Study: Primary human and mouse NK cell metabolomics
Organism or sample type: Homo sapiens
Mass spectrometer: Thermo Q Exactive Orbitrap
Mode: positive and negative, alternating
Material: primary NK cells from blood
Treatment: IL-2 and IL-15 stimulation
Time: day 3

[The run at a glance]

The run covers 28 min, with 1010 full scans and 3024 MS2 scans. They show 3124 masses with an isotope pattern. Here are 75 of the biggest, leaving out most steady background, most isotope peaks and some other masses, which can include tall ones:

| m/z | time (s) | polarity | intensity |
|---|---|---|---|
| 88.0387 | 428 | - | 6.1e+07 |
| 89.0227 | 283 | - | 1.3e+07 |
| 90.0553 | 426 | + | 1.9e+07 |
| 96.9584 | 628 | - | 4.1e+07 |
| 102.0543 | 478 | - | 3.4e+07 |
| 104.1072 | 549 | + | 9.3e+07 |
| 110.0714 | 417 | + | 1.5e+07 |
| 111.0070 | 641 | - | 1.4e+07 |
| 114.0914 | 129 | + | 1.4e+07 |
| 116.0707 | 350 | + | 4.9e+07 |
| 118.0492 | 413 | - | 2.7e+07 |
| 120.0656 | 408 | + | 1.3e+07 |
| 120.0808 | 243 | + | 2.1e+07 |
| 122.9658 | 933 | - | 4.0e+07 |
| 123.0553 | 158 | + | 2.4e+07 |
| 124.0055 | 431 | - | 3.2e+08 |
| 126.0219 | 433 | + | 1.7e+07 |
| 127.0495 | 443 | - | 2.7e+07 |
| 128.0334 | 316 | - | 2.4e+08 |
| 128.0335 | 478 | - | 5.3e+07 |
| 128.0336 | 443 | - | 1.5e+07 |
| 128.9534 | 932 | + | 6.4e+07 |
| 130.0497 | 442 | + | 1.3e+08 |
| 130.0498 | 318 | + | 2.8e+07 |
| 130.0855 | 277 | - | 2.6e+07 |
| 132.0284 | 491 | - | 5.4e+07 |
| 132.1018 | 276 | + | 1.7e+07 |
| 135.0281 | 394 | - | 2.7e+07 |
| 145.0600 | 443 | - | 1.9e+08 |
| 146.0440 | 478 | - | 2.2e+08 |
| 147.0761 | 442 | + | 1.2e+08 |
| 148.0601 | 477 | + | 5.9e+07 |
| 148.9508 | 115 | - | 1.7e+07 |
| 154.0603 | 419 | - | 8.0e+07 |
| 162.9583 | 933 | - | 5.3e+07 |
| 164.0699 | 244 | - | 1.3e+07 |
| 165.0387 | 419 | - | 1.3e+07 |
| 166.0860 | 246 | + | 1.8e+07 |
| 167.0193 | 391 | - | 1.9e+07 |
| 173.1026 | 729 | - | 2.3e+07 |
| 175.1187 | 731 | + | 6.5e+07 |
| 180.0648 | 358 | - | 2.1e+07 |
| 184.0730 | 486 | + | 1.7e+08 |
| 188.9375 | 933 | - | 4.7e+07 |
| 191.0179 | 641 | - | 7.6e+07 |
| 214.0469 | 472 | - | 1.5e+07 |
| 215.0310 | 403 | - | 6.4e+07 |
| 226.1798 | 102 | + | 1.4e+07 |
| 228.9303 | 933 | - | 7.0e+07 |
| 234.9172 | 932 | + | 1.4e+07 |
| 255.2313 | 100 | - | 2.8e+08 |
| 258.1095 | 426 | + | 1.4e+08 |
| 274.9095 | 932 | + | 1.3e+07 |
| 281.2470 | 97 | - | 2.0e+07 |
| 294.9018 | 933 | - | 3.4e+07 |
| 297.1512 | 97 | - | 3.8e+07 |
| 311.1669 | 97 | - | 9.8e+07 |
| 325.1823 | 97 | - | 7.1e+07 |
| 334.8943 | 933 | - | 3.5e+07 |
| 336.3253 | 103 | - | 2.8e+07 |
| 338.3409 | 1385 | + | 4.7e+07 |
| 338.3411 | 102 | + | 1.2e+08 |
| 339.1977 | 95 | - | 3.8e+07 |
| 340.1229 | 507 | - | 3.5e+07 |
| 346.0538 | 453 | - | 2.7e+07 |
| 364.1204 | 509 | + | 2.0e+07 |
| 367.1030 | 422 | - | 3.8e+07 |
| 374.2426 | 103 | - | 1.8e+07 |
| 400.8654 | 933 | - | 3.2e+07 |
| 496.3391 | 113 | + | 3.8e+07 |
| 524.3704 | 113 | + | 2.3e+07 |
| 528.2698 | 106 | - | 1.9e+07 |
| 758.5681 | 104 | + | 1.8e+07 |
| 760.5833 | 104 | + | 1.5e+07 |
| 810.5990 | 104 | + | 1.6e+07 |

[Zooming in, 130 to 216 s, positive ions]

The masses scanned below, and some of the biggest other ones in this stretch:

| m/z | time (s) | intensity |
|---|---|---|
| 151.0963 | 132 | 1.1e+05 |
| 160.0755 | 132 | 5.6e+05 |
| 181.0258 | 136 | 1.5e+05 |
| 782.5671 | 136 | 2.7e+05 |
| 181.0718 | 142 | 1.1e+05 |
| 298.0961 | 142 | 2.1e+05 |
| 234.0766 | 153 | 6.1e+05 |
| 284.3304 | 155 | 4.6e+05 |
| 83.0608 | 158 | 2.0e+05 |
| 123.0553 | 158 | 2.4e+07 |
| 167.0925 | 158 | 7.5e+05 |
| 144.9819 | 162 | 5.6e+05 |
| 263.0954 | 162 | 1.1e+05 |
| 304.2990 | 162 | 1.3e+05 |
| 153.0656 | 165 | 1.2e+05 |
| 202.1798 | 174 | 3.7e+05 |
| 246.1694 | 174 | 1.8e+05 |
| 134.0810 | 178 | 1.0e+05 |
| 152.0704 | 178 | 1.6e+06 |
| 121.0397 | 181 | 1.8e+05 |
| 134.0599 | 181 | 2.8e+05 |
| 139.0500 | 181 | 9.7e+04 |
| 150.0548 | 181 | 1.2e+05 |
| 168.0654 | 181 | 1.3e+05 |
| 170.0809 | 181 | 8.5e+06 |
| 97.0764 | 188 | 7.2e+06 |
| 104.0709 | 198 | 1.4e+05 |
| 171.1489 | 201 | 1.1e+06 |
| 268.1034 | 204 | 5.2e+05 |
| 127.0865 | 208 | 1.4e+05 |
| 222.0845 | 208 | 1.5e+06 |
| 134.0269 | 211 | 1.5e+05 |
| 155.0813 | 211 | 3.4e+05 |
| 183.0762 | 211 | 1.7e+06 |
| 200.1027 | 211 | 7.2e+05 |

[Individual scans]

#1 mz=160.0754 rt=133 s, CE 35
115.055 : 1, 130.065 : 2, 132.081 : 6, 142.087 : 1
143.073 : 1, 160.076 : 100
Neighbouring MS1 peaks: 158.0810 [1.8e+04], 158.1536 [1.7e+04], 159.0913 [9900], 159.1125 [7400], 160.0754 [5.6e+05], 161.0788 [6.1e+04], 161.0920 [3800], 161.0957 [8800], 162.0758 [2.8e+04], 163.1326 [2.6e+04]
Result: C10H10NO+; most likely C10H9NO as [M+H]+. No structure assigned.
Annotated peaks: 115.055 C9H7+ (loss of CH3NO); 130.065 C9H8N+ (loss of CH2O); 132.081 C9H10N+ (loss of CO); 160.076 C10H10NO+ (precursor)
Chance of each structure for C10H11NO2 [M+H-H2O]+: 11% 5-Hydroxytryptophol, OCCc1c[nH]c2ccc(O)cc12; 89% not listed

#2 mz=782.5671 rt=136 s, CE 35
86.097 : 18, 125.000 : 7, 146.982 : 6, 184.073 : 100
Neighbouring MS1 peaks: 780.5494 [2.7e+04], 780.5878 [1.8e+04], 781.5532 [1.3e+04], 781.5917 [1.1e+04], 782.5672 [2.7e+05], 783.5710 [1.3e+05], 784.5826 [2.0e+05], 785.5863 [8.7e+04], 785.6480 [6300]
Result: Composition C42H82NNaO8P+; not identified further. Class: Glycerophospholipids. This ion alone may not settle the call.
Annotated peaks: 86.097 C5H12N+; 146.982 C2H5NaO4P+

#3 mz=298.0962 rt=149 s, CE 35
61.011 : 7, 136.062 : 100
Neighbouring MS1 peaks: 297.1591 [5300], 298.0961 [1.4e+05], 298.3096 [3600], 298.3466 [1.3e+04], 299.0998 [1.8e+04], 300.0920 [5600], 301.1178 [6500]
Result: Level 2: 5'-methylthioadenosine | C11H15N5O3S | [M+H]+ | C1(CSC)OC(n2cnc3c(N)ncnc32)C(O)C1O. Class: Nucleosides, nucleotides, and analogues / 5-deoxyribonucleosides.
Annotated peaks: 61.011 C2H5S+; 136.062 C5H6N5+ protonated adenine

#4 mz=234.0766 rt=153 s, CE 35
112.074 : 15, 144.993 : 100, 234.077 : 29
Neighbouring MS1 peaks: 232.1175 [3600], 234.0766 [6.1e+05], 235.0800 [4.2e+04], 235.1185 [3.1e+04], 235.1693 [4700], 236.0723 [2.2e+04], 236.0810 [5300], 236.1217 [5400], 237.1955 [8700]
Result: C7H17NNaO4S+; most likely C7H17NO4S as [M+Na]+. No structure assigned. Class: Organic sulfonic acids and derivatives.
Annotated peaks: 112.074 C4H11NNaO+; 144.993 C3H6NaO3S+ (loss of C4H11NO); 234.077 C7H17NNaO4S+ (precursor)
Chance of each structure for C7H17NO4S [M+Na]+: 33% C[N+](C)(CCO)CCCS(=O)(=O)[O-]; 67% not listed

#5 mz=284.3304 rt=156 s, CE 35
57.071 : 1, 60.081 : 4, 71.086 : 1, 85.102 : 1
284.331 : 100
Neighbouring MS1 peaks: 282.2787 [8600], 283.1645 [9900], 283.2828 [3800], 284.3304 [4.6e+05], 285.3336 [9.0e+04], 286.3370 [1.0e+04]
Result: C19H42N+; most likely C19H42N as [M]+. No structure assigned. Class: Organonitrogen compounds.
Annotated peaks: 57.071 C4H9+; 60.081 C3H10N+; 71.086 C5H11+; 85.102 C6H13+; 284.331 C19H42N+ (precursor)
Chance of each structure for C19H42N [M]+: 18% cetrimonium, CCCCCCCCCCCCCCCC[N+](C)(C)C; 82% not listed

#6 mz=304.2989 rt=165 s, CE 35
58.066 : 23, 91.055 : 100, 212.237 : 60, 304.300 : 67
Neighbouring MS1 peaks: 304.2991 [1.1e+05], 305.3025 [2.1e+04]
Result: Composition C21H38N+; not identified further. Class: Benzene and substituted derivatives.
Annotated peaks: 58.066 C3H8N+; 91.055 C7H7+; 212.237 C14H30N+ (loss of C7H8); 304.300 C21H38N+ (precursor)

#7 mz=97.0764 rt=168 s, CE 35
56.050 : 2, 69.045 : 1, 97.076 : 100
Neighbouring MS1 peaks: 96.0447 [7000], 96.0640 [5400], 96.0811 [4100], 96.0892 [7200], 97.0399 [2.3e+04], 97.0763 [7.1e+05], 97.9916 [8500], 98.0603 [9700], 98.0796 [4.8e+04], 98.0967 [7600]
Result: Composition C5H9N2+; not identified further.
Annotated peaks: 56.050 C3H6N+ (loss of C2H3N); 69.045 C3H5N2+ (loss of C2H4); 97.076 C5H9N2+ (precursor)

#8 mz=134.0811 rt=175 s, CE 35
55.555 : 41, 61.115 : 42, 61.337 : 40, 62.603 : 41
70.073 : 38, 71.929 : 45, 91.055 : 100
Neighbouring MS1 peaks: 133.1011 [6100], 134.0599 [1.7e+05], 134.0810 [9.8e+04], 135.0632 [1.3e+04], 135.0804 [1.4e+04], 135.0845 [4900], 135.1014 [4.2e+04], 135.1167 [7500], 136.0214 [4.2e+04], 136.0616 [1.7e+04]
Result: Composition C5H12NO3+; not identified further. Some main peaks are unassigned, so the spectrum may be mixed. The spectrum may be mixed.

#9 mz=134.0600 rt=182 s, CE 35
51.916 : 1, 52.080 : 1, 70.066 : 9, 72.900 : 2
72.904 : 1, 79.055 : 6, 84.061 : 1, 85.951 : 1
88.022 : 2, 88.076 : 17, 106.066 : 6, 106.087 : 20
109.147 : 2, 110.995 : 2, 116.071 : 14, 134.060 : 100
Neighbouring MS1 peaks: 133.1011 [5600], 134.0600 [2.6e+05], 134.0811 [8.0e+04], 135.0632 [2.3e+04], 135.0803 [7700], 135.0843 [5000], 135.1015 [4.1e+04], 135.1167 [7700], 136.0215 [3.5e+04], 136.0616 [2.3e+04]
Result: Ion formula probably C8H8NO+. May be an in-source fragment.

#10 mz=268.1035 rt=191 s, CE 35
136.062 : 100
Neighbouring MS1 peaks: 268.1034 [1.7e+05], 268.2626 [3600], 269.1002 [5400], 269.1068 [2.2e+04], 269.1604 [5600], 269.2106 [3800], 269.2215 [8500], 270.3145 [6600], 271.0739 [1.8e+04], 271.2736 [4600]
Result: [M+H]+ of C10H13N5O4; probably Adenosine, Nc1ncnc2c1ncn2C1OC(CO)C(O)C1O or a near isomer. Class: Purine nucleosides.
Annotated peaks: 136.062 C5H6N5+
Chance of each structure for C10H13N5O4 [M+H]+: 48% Adenosine, Nc1ncnc2c1ncn2C1OC(CO)C(O)C1O; 52% not listed

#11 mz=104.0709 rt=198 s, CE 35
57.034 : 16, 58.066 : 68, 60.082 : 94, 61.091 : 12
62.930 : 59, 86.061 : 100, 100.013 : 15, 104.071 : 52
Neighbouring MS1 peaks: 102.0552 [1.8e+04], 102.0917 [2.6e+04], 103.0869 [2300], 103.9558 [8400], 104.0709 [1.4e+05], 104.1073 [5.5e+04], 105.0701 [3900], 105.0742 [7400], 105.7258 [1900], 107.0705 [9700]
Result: [M+H]+ of C4H9NO2; probably 3-aminoisobutanoic acid, CC(CN)C(=O)O or a near isomer. Class: Carboxylic acids and derivatives.
Annotated peaks: 57.034 C3H5O+ (loss of CH5NO); 58.066 C3H8N+ (loss of CH2O2); 60.082 C3H10N+ (loss of CO2); 86.061 C4H8NO+ (loss of H2O); 104.071 C4H10NO2+ (precursor)
Chance of each structure for C4H9NO2 [M+H]+: 35% 3-aminoisobutanoic acid, CC(CN)C(=O)O; 65% not listed

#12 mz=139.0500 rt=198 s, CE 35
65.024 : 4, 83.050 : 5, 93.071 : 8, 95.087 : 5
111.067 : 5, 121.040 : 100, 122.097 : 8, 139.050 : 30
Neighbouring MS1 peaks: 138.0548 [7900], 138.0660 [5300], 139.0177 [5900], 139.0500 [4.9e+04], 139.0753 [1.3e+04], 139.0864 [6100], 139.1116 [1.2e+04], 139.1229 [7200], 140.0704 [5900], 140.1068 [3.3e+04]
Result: C6H7N2O2+; most likely C6H6N2O2 as [M+H]+. No structure assigned.
Annotated peaks: 83.050 C5H7O+ (loss of CN2O); 121.040 C6H5N2O+ (loss of H2O); 139.050 C6H7N2O2+ (precursor)
Chance of each structure for C6H6N2O2 [M+H]+: 46% Urocanic acid, O=C(O)C=Cc1cnc[nH]1; 9% 2-aminonicotinic acid, Nc1ncccc1C(=O)O; 8% Nicoxamat, O=C(NO)c1cccnc1; 37% not listed

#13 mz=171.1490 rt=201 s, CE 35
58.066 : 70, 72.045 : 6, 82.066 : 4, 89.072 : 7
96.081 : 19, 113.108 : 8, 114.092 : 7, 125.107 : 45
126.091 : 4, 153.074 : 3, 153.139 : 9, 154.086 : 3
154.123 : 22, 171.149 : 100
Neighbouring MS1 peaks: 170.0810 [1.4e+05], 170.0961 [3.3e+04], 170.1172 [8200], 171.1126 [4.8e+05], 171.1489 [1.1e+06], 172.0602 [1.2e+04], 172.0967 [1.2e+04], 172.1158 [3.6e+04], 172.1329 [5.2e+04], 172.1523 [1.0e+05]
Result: C9H19N2O+; most likely C9H18N2O as [M+H]+. No structure assigned.
Annotated peaks: 58.066 C3H8N+; 72.045 C3H6NO+ (loss of C6H13N); 82.066 C5H8N+ (loss of C4H11NO); 89.072 C3H9N2O+ (loss of C6H10); 96.081 C6H10N+ (loss of C3H9NO); 113.108 C6H13N2+ (loss of C3H6O); 114.092 C6H12NO+ (loss of C3H7N); 125.107 C7H13N2+ (loss of C2H6O); 126.091 C7H12NO+ (loss of C2H7N); 153.139 C9H17N2+ (loss of H2O); 154.123 C9H16NO+ (loss of NH3); 171.149 C9H19N2O+ (precursor)
Chance of each structure for C9H18N2O [M+H]+: 13% 6-amino-N-cyclopropylhexanamide, NCCCCCC(=O)NC1CC1; 87% not listed

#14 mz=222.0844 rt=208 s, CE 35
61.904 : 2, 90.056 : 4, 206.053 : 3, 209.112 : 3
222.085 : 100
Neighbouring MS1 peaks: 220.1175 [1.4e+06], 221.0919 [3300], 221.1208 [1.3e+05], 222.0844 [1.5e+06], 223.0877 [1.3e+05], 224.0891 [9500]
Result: Composition C8H13N3NaO3+; not identified further. Class: Carboxylic acids and derivatives. This ion alone may not settle the call.
Annotated peaks: 90.056 C3H8NO2+; 206.053 C7H9N3NaO3+ (loss of CH4); 222.085 C8H13N3NaO3+ (precursor)

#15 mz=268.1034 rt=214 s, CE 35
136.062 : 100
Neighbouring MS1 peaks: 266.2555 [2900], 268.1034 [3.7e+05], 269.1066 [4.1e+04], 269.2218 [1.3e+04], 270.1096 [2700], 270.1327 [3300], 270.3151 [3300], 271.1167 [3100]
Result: Composition C10H14N5O4+; not identified further.
Annotated peaks: 136.062 C5H6N5+
Chance of each structure for C10H13N5O4 [M+H]+: 27% Adenosine, Nc1ncnc2c1ncn2C1OC(CO)C(O)C1O; 4% 2-(hydroxymethyl)-5-(2-imino-1H-purin-9-yl)oxolane-3,4-diol, N=c1nc2c(c[nH]1)ncn2C1OC(CO)C(O)C1O; 3% 2-(6-aminopurin-9-yl)-5-methoxyoxolane-3,4-diol, COC1OC(n2cnc3c(N)ncnc32)C(O)C1O; 66% not listed

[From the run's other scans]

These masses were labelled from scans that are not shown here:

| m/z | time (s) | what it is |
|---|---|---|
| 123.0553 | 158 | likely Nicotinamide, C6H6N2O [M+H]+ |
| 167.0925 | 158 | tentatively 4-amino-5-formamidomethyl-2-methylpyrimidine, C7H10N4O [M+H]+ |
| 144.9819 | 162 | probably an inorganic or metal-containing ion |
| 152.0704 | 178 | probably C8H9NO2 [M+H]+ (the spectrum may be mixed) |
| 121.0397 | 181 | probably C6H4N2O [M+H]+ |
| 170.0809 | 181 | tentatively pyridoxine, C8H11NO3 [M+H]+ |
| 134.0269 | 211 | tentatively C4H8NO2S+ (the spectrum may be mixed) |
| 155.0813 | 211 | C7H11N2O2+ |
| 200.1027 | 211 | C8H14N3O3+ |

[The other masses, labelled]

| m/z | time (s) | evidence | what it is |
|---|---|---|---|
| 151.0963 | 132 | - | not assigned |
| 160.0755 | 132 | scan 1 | probably C10H9NO [M+H]+ |
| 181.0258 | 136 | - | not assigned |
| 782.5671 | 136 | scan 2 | probably C42H82NNaO8P+ |
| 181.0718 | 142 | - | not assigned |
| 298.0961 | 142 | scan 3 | putatively 5'-methylthioadenosine, C11H15N5O3S [M+H]+ |
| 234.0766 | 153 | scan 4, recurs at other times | probably C7H17NO4S [M+Na]+ (perhaps background, or a peak's tail) |
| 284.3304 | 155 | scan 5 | probably C19H42N [M]+ |
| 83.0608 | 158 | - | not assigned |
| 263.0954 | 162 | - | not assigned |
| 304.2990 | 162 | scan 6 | C21H38N+ |
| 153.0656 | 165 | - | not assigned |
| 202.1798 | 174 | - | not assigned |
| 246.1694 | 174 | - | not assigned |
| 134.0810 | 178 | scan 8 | probably C5H12NO3+ (the spectrum may be mixed) |
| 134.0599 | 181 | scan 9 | tentatively C8H8NO+ |
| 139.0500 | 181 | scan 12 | probably C6H6N2O2 [M+H]+ |
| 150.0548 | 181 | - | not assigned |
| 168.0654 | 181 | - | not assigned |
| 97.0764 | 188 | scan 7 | C5H9N2+ |
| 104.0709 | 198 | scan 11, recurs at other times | likely 3-aminoisobutanoic acid or an isomer, C4H9NO2 [M+H]+ (perhaps background, or a peak's tail) |
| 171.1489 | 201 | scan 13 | probably C9H18N2O [M+H]+ |
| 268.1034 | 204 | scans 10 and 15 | likely Adenosine or an isomer, C10H13N5O4 [M+H]+ |
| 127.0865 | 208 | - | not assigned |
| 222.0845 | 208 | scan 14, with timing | probably [M+Na]+ of the molecule that gives 200.1027 (C8H13N3O3) |
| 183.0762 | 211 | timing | probably [M+H-NH3]+ of the molecule that gives 200.1027 (C8H13N3O3) |

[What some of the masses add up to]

- At 211 s, 3 masses probably come from one molecule, C8H13N3O3: 200.1027 [M+H]+, 222.0845 [M+Na]+ and 183.0762 [M+H-NH3]+.